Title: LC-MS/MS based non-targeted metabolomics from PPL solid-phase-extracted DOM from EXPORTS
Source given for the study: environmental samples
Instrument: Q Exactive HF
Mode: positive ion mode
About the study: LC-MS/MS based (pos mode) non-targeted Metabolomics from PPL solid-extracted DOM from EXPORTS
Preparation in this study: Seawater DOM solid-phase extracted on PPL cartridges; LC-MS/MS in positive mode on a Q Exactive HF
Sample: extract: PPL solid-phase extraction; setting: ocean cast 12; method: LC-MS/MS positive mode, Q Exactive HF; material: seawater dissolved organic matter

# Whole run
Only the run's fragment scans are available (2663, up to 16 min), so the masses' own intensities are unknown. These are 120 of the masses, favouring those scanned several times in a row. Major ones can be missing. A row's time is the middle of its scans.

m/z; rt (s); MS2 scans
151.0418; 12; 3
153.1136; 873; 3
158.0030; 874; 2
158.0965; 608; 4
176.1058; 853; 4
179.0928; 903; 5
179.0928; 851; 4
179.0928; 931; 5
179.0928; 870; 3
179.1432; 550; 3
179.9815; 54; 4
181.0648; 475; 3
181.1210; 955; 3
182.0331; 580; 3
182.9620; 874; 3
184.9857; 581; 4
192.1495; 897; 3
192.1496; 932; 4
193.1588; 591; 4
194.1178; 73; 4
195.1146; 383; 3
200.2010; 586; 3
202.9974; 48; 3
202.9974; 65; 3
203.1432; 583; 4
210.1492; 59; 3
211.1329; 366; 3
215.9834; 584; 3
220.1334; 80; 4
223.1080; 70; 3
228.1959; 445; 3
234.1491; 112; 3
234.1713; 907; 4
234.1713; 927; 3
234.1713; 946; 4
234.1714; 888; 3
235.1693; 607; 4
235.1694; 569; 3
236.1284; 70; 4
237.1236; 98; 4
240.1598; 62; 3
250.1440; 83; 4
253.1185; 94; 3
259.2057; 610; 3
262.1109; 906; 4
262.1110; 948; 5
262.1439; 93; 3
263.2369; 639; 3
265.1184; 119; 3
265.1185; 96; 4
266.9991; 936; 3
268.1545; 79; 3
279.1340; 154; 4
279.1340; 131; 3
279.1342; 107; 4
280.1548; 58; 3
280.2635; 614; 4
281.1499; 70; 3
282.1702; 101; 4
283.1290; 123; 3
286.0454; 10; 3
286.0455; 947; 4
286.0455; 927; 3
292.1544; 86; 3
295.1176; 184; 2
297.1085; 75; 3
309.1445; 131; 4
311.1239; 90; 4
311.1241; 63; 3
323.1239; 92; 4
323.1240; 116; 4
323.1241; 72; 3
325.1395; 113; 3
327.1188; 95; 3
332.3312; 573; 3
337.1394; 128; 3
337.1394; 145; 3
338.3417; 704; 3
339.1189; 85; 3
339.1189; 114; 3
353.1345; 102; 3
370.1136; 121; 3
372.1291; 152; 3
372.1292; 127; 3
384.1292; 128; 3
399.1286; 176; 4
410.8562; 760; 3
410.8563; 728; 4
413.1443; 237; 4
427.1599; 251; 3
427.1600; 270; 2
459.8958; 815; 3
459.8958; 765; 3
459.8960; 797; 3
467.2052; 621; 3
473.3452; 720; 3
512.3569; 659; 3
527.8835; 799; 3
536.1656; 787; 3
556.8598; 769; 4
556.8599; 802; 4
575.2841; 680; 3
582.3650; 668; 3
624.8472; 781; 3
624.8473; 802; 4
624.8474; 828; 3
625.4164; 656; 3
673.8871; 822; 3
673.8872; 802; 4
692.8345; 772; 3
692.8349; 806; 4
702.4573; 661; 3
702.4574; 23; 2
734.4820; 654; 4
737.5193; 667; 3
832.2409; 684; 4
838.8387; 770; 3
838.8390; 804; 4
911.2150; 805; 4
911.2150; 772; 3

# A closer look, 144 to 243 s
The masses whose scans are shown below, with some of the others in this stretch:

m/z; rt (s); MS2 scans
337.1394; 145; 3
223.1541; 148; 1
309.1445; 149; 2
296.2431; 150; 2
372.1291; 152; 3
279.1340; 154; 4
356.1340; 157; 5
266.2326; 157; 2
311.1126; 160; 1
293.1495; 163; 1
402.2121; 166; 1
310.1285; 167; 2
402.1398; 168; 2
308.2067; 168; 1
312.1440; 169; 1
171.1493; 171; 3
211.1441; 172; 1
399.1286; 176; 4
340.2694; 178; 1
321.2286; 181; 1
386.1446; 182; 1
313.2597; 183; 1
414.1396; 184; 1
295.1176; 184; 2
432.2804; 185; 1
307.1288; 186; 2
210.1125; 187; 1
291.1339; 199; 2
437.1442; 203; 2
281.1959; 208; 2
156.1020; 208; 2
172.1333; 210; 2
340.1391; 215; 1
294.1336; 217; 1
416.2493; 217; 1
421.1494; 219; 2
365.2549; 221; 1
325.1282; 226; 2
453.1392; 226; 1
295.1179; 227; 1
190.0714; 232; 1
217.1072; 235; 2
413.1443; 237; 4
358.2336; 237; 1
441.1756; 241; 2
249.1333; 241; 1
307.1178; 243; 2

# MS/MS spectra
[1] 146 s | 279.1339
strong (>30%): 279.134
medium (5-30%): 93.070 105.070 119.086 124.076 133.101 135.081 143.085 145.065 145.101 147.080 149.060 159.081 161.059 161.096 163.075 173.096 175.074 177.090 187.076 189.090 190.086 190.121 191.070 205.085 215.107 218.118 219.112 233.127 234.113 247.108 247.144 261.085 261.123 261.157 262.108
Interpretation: Best ion formula, uncertain: C14H19N2O4+. This scan alone may not settle the call.
Peak assignments: 93.070: C7H9+ (loss of C7H10N2O4) | 105.070: C8H9+ (loss of C6H10N2O4) | 119.086: C9H11+ (loss of C5H8N2O4) | 124.076: C7H10NO+ (loss of C7H9NO3) | 133.101: C10H13+ (loss of C4H6N2O4) | 135.081: C9H11O+ (loss of C5H8N2O3) | 143.085: C11H11+ (loss of C3H8N2O4) | 145.065: C10H9O+ (loss of C4H10N2O3) | 145.101: C11H13+ (loss of C3H6N2O4) | 147.080: C10H11O+ (loss of C4H8N2O3) | 149.060: C9H9O2+ (loss of C5H10N2O2) | 159.081: C11H11O+ (loss of C3H8N2O3) | 161.096: C11H13O+ (loss of C3H6N2O3) | 163.075: C10H11O2+ (loss of C4H8N2O2) | 173.096: C12H13O+ (loss of C2H6N2O3) | 187.076: C12H11O2+ (loss of C2H8N2O2) | 190.086: C11H12NO2+ (loss of C3H7NO2) | 191.070: C11H11O3+ (loss of C3H8N2O) | 218.118: C13H16NO2+ (loss of CH3NO2) | 234.113: C13H16NO3+ (loss of CH3NO) | 247.108: C13H15N2O3+ (loss of CH4O) | 262.108: C14H16NO4+ (loss of NH3) | 279.134: precursor

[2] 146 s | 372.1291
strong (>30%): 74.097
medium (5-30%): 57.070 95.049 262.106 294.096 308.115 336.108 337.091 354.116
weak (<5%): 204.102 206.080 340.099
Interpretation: C16H22NO9+; most likely C16H21NO9 as [M+H]+. No structure assigned. This scan alone may not settle the call.
Peak assignments: 57.070: C4H9+ | 74.097: C4H12N+ | 95.049: C6H7O+ | 204.102: C12H14NO2+ (loss of C4H8O7) | 308.115: C15H18NO6+ (loss of CH2O2 + H2O) | 336.108: C16H18NO7+ (loss of 2 H2O)

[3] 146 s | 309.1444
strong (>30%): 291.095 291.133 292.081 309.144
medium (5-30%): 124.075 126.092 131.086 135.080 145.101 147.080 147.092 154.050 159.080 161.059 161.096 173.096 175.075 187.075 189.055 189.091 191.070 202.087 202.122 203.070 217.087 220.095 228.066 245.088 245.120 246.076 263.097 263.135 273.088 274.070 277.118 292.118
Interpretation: Neutral losses: NH3 to 292.118, CH4O to 277.118, C6H10O5 to 147.092. By mass alone: 145.101 C11H13+, 131.086 C10H11+, 126.092 C7H12NO+. Formula: undetermined. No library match.

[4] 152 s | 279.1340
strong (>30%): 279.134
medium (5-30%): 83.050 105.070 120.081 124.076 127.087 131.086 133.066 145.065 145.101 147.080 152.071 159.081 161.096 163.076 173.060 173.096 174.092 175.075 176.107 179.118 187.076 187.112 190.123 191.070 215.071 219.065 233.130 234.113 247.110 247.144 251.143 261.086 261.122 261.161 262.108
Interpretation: Best ion formula, uncertain: C14H19N2O4+.
Peak assignments: 83.050: C5H7O+ (loss of C9H12N2O3) | 105.070: C8H9+ (loss of C6H10N2O4) | 120.081: C8H10N+ (loss of C6H9NO4) | 124.076: C7H10NO+ (loss of C7H9NO3) | 127.087: C6H11N2O+ (loss of C8H8O3) | 131.086: C10H11+ (loss of C4H8N2O4) | 133.066: C9H9O+ (loss of C5H10N2O3) | 145.065: C10H9O+ (loss of C4H10N2O3) | 145.101: C11H13+ (loss of C3H6N2O4) | 147.080: C10H11O+ (loss of C4H8N2O3) | 152.071: C8H10NO2+ (loss of C6H9NO2) | 159.081: C11H11O+ (loss of C3H8N2O3) | 161.096: C11H13O+ (loss of C3H6N2O3) | 163.076: C10H11O2+ (loss of C4H8N2O2) | 173.060: C11H9O2+ (loss of C3H10N2O2) | 173.096: C12H13O+ (loss of C2H6N2O3) | 174.092: C11H12NO+ (loss of C3H7NO3) | 175.075: C11H11O2+ (loss of C3H8N2O2) | 176.107: C11H14NO+ (loss of C3H5NO3) | 179.118: C10H15N2O+ (loss of C4H4O3) | 187.076: C12H11O2+ (loss of C2H8N2O2) | 187.112: C13H15O+ (loss of CH4N2O3) | 190.123: C12H16NO+ (loss of C2H3NO3) | 191.070: C11H11O3+ (loss of C3H8N2O) | 215.071: C13H11O3+ | 233.130: C13H17N2O2+ (loss of CH2O2) | 234.113: C13H16NO3+ (loss of CH3NO) | 262.108: C14H16NO4+ (loss of NH3) | 279.134: precursor

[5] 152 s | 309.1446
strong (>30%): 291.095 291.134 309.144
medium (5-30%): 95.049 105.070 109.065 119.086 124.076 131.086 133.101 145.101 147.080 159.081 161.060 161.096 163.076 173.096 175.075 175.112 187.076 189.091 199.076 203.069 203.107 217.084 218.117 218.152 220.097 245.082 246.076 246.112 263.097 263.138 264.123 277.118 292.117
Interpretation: Best ion formula, uncertain: C15H21N2O5+.
Peak assignments: 95.049: C6H7O+ | 105.070: C8H9+ | 109.065: C7H9O+ | 119.086: C9H11+ (loss of C6H10N2O5) | 124.076: C7H10NO+ (loss of C8H11NO4) | 131.086: C10H11+ (loss of C5H10N2O5) | 133.101: C10H13+ (loss of C5H8N2O5) | 145.101: C11H13+ (loss of C4H8N2O5) | 147.080: C10H11O+ (loss of C5H10N2O4) | 159.081: C11H11O+ (loss of C4H10N2O4) | 161.060: C10H9O2+ (loss of C5H12N2O3) | 161.096: C11H13O+ (loss of C4H8N2O4) | 163.076: C10H11O2+ (loss of C5H10N2O3) | 173.096: C12H13O+ (loss of C3H8N2O4) | 175.112: C12H15O+ (loss of C3H6N2O4) | 187.076: C12H11O2+ (loss of C3H10N2O3) | 189.091: C12H13O2+ (loss of C3H8N2O3) | 199.076: C13H11O2+ | 203.107: C13H15O2+ (loss of C2H6N2O3) | 220.097: C12H14NO3+ (loss of C3H7NO2) | 245.082: C14H13O4+ | 309.144: precursor

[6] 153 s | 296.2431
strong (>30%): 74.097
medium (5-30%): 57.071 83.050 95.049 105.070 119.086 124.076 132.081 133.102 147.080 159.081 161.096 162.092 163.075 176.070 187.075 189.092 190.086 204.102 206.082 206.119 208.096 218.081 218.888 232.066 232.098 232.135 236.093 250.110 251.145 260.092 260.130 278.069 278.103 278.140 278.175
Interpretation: By mass alone: 95.049 C6H7O+, 83.050 C5H7O+, 74.097 C4H12N+. Formula: undetermined. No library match.

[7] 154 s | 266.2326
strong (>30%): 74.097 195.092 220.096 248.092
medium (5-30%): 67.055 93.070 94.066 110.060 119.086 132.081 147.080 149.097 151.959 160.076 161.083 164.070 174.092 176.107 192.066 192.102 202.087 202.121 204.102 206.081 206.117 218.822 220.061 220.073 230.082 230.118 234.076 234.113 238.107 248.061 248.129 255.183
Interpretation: Best ion formula, uncertain: C13H32NO4+. The call may need more than this one scan. Some main peaks are unassigned, so the spectrum may be mixed.

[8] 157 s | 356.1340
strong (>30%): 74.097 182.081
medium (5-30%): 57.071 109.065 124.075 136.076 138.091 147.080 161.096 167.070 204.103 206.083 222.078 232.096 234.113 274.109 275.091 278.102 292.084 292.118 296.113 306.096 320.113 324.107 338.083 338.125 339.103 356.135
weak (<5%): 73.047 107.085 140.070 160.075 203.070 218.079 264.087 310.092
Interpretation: C16H22NO8+; most likely C16H21NO8 as [M+H]+. No structure assigned. This scan alone may not settle the call.
Peak assignments: 57.071: C4H9+ | 74.097: C4H12N+ | 107.085: C8H11+ | 109.065: C7H9O+ | 124.075: C7H10NO+ | 136.076: C8H10NO+ | 138.091: C8H12NO+ | 147.080: C10H11O+ | 161.096: C11H13O+ (loss of C5H9NO7) | 167.070: C9H11O3+ (loss of C7H11NO5) | 182.081: C9H12NO3+ (loss of C7H10O5) | 204.103: C12H14NO2+ (loss of C4H8O6) | 206.083: C11H12NO3+ (loss of C5H10O5) | 234.113: C13H16NO3+ (loss of C3H6O5) | 264.087: C13H14NO5+ (loss of C3H8O3) | 275.091: C15H15O5+ | 292.118: C15H18NO5+ (loss of CH2O2 + H2O) | 296.113: C14H18NO6+ (loss of C2H4O2) | 310.092: C14H16NO7+ (loss of C2H6O) | 320.113: C16H18NO6+ (loss of 2 H2O) | 338.125: C16H20NO7+ (loss of H2O) | 356.135: precursor

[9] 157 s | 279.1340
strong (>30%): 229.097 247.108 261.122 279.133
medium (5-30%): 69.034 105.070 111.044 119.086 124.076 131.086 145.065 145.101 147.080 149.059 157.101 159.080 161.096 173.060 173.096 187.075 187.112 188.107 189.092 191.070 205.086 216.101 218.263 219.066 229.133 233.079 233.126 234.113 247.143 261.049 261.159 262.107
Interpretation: Best ion formula, uncertain: C14H19N2O4+.
Peak assignments: 69.034: C4H5O+ | 105.070: C8H9+ (loss of C6H10N2O4) | 111.044: C6H7O2+ (loss of C8H12N2O2) | 119.086: C9H11+ (loss of C5H8N2O4) | 124.076: C7H10NO+ (loss of C7H9NO3) | 131.086: C10H11+ (loss of C4H8N2O4) | 145.065: C10H9O+ (loss of C4H10N2O3) | 145.101: C11H13+ (loss of C3H6N2O4) | 147.080: C10H11O+ (loss of C4H8N2O3) | 149.059: C9H9O2+ (loss of C5H10N2O2) | 157.101: C12H13+ (loss of C2H6N2O4) | 159.080: C11H11O+ (loss of C3H8N2O3) | 161.096: C11H13O+ (loss of C3H6N2O3) | 173.060: C11H9O2+ (loss of C3H10N2O2) | 173.096: C12H13O+ (loss of C2H6N2O3) | 187.075: C12H11O2+ (loss of C2H8N2O2) | 187.112: C13H15O+ (loss of CH4N2O3) | 188.107: C12H14NO+ (loss of C2H5NO3) | 189.092: C12H13O2+ (loss of C2H6N2O2) | 191.070: C11H11O3+ (loss of C3H8N2O) | 205.086: C12H13O3+ (loss of C2H6N2O) | 219.066: C12H11O4+ (loss of C2H8N2) | 229.097: C13H13N2O2+ | 234.113: C13H16NO3+ (loss of CH3NO) | 247.108: C13H15N2O3+ (loss of CH4O) | 279.133: precursor

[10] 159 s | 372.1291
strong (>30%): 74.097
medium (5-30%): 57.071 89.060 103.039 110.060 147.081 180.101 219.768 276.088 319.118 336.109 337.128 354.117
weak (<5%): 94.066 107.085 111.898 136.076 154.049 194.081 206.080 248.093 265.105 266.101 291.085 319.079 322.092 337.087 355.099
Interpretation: Best ion formula, uncertain: C16H22NO9+.
Peak assignments: 57.071: C4H9+ | 74.097: C4H12N+ | 89.060: C4H9O2+ | 94.066: C6H8N+ | 103.039: C4H7O3+ | 107.085: C8H11+ | 110.060: C6H8NO+ | 136.076: C8H10NO+ | 147.081: C10H11O+ | 194.081: C10H12NO3+ (loss of C6H10O6) | 248.093: C13H14NO4+ (loss of C3H8O5) | 276.088: C14H14NO5+ | 336.109: C16H18NO7+ (loss of 2 H2O)

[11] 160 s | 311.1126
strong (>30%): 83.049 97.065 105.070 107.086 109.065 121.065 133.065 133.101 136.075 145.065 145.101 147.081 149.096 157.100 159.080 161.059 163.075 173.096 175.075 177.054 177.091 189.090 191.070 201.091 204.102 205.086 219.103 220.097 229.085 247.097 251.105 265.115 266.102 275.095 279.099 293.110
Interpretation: C15H19O7+; most likely C15H18O7 as [M+H]+. No structure assigned.
Peak assignments: 83.049: C5H7O+ | 97.065: C6H9O+ | 105.070: C8H9+ | 107.086: C8H11+ | 109.065: C7H9O+ | 121.065: C8H9O+ (loss of C7H10O6) | 133.065: C9H9O+ (loss of C6H10O6) | 133.101: C10H13+ (loss of C5H6O7) | 145.065: C10H9O+ (loss of C5H10O6) | 145.101: C11H13+ (loss of C4H6O7) | 147.081: C10H11O+ (loss of C5H8O6) | 149.096: C10H13O+ (loss of C5H6O6) | 159.080: C11H11O+ (loss of C4H8O6) | 161.059: C10H9O2+ (loss of C5H10O5) | 163.075: C10H11O2+ (loss of C5H8O5) | 173.096: C12H13O+ (loss of C3H6O6) | 175.075: C11H11O2+ (loss of C4H8O5) | 177.091: C11H13O2+ (loss of C4H6O5) | 205.086: C12H13O3+ (loss of C3H6O4) | 219.103: C13H15O3+ (loss of C2H4O4) | 247.097: C14H15O4+ (loss of CH2O2 + H2O)
Ranked candidates for C15H18O7 [M+H]+: CC1C(O)C=C2C13CC(OC(=O)C3O)C1(O)C(=O)OCC21C, p=20% | CC1C2CC3(C(C)C(=O)CC3(O)C13COC3=O)C(O)C(=O)O2, p=3% | something else, p=77%

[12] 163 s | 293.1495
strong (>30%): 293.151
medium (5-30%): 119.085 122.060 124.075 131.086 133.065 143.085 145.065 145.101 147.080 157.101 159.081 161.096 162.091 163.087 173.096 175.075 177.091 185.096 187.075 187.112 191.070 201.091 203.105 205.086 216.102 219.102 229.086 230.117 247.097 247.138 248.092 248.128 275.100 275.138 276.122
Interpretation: Best ion formula, uncertain: C15H21N2O4+.
Peak assignments: 119.085: C9H11+ (loss of C6H10N2O4) | 122.060: C7H8NO+ (loss of C8H13NO3) | 124.075: C7H10NO+ (loss of C8H11NO3) | 131.086: C10H11+ (loss of C5H10N2O4) | 133.065: C9H9O+ (loss of C6H12N2O3) | 143.085: C11H11+ (loss of C4H10N2O4) | 145.065: C10H9O+ (loss of C5H12N2O3) | 145.101: C11H13+ (loss of C4H8N2O4) | 147.080: C10H11O+ (loss of C5H10N2O3) | 157.101: C12H13+ (loss of C3H8N2O4) | 159.081: C11H11O+ (loss of C4H10N2O3) | 161.096: C11H13O+ (loss of C4H8N2O3) | 162.091: C10H12NO+ (loss of C5H9NO3) | 163.087: C9H11N2O+ (loss of C6H10O3) | 173.096: C12H13O+ (loss of C3H8N2O3) | 175.075: C11H11O2+ (loss of C4H10N2O2) | 177.091: C11H13O2+ (loss of C4H8N2O2) | 185.096: C13H13O+ (loss of C2H8N2O3) | 187.112: C13H15O+ (loss of C2H6N2O3) | 191.070: C11H11O3+ (loss of C4H10N2O) | 201.091: C13H13O2+ (loss of C2H8N2O2) | 205.086: C12H13O3+ (loss of C3H8N2O) | 219.102: C13H15O3+ (loss of C2H6N2O) | 229.086: C14H13O3+ | 247.097: C14H15O4+ (loss of CH6N2) | 248.092: C13H14NO4+ (loss of C2H7N) | 248.128: C14H18NO3+ (loss of CH3NO) | 293.151: precursor

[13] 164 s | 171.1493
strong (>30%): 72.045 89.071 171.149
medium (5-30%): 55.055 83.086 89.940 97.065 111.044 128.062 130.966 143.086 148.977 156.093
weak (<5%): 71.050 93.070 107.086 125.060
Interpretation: Tentatively 3-Cyclohexyl-1,1-dimethylurea, CN(C)C(=O)NC1CCCCC1 (C9H18N2O, [M+H]+).
Peak assignments: 55.055: C4H7+ (loss of C5H12N2O) | 71.050: C4H7O+ (loss of C5H12N2) | 72.045: C3H6NO+ (loss of C6H13N) | 83.086: C6H11+ (loss of C3H8N2O) | 89.071: C3H9N2O+ (loss of C6H10) | 93.070: C7H9+ | 97.065: C6H9O+ (loss of C3H10N2) | 107.086: C8H11+ | 171.149: precursor
Ranked candidates for C9H18N2O [M+H]+: 3-Cyclohexyl-1,1-dimethylurea, CN(C)C(=O)NC1CCCCC1, p=54% | something else, p=46%

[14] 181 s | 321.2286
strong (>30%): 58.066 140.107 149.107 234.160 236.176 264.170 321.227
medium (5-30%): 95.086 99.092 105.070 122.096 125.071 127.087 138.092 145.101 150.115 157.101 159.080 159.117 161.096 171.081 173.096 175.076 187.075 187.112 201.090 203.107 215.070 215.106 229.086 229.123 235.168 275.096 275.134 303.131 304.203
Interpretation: Formula candidates: C17H29N4O2+, score 0.85. Under C17H29N4O2+: assigned product ions: 304.203 C17H26N3O2+, 264.170 C14H22N3O2+, 236.176 C13H22N3O+, 234.160 C13H20N3O+, 203.107 C13H15O2+, 187.112 C13H15O+, 175.076 C11H11O2+, 173.096 C12H13O+, 171.081 C12H11O+, 161.096 C11H13O+, 159.117 C12H15+, 159.080 C11H11O+, 157.101 C12H13+, 149.107 C9H13N2+, 145.101 C11H13+, 140.107 C8H14NO+, 138.092 C8H12NO+, 127.087 C6H11N2O+, 125.071 C6H9N2O+, 122.096 C8H12N+, 105.070 C8H9+, 99.092 C5H11N2+, 95.086 C7H11+, 58.066 C3H8N+. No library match.

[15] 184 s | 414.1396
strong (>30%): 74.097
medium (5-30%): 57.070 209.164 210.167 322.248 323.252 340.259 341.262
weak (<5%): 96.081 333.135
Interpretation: By mass alone: 74.097 C4H12N+, 57.070 C4H9+. Formula: undetermined. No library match.

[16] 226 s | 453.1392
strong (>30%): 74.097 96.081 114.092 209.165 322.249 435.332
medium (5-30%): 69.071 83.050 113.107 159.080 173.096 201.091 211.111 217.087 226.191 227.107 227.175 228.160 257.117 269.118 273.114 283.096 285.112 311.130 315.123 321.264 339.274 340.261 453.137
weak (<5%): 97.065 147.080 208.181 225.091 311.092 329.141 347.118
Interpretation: By mass alone: 173.096 C12H13O+, 114.092 C6H12NO+, 113.107 C6H13N2+, 96.081 C6H10N+, 83.050 C5H7O+, 74.097 C4H12N+, 69.071 C5H9+. Formula: undetermined. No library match.

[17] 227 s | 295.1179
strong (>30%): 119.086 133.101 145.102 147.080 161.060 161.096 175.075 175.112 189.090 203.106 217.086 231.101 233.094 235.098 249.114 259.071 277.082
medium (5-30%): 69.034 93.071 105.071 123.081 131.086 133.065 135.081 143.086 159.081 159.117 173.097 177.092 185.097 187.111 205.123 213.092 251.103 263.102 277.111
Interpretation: C15H19O6+; most likely C15H18O6 as [M+H]+. No structure assigned.
Peak assignments: 69.034: C4H5O+ | 93.071: C7H9+ | 105.071: C8H9+ (loss of C7H10O6) | 119.086: C9H11+ (loss of C6H8O6) | 123.081: C8H11O+ (loss of C7H8O5) | 131.086: C10H11+ (loss of C5H8O6) | 133.065: C9H9O+ (loss of C6H10O5) | 133.101: C10H13+ (loss of C5H6O6) | 135.081: C9H11O+ (loss of C6H8O5) | 143.086: C11H11+ (loss of C4H8O6) | 145.102: C11H13+ (loss of C4H6O6) | 147.080: C10H11O+ (loss of C5H8O5) | 159.081: C11H11O+ (loss of C4H8O5) | 159.117: C12H15+ (loss of C3H4O6) | 161.060: C10H9O2+ (loss of C5H10O4) | 161.096: C11H13O+ (loss of C4H6O5) | 173.097: C12H13O+ (loss of C3H6O5) | 175.075: C11H11O2+ (loss of C4H8O4) | 175.112: C12H15O+ (loss of C3H4O5) | 177.092: C11H13O2+ (loss of C4H6O4) | 185.097: C13H13O+ (loss of C2H6O5) | 187.111: C13H15O+ (loss of C2H4O5) | 205.123: C13H17O2+ (loss of C2H2O4) | 213.092: C14H13O2+ | 217.086: C13H13O3+ (loss of C2H6O3) | 235.098: C13H15O4+ (loss of C2H4O2) | 249.114: C14H17O4+ (loss of CH2O2)

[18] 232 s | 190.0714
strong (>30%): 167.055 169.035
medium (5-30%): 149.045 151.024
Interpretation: Reads as siloxane background ion.

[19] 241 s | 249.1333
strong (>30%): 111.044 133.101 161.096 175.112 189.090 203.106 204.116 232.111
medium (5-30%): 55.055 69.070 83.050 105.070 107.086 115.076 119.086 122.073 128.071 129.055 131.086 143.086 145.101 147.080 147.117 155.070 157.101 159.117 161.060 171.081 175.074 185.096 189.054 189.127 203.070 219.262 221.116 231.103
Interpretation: Best ion formula, uncertain: C11H21O6+. The call may need more than this one scan.

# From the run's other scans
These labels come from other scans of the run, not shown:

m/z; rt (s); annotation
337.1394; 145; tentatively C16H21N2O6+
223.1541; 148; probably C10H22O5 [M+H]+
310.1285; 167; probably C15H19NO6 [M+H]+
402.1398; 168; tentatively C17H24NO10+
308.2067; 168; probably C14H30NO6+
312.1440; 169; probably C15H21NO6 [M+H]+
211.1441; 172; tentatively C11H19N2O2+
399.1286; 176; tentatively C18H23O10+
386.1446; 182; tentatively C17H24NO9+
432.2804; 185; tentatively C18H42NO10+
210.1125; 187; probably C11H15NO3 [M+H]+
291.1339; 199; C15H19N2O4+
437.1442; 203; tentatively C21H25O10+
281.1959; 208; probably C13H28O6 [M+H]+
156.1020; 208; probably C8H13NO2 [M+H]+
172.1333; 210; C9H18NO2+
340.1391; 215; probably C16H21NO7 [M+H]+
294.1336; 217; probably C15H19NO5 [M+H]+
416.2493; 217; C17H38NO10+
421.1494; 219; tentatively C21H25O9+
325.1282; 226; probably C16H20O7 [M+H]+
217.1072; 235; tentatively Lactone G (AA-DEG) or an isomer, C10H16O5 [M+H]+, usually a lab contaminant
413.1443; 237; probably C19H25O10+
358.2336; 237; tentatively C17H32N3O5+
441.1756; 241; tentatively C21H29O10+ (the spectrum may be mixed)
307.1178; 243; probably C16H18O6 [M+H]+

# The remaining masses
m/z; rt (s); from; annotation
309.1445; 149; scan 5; tentatively C15H21N2O5+
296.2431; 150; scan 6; unknown
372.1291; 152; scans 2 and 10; probably C16H21NO9 [M+H]+
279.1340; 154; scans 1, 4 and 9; tentatively C14H19N2O4+
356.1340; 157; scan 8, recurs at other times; probably C16H21NO8 [M+H]+ (perhaps background, or a peak's tail)
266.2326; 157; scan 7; tentatively C13H32NO4+ (the spectrum may be mixed)
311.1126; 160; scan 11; probably C15H18O7 [M+H]+
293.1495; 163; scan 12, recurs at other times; tentatively C15H21N2O4+ (perhaps background, or a peak's tail)
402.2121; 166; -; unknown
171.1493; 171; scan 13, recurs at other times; tentatively 3-Cyclohexyl-1,1-dimethylurea, C9H18N2O [M+H]+ (perhaps background, or a peak's tail)
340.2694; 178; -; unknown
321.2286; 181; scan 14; unknown
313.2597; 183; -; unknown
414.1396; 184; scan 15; unknown
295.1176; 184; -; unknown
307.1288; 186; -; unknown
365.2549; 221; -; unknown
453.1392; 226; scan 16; unknown
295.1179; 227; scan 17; probably C15H18O6 [M+H]+
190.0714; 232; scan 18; probably a siloxane background ion
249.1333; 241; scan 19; tentatively C11H21O6+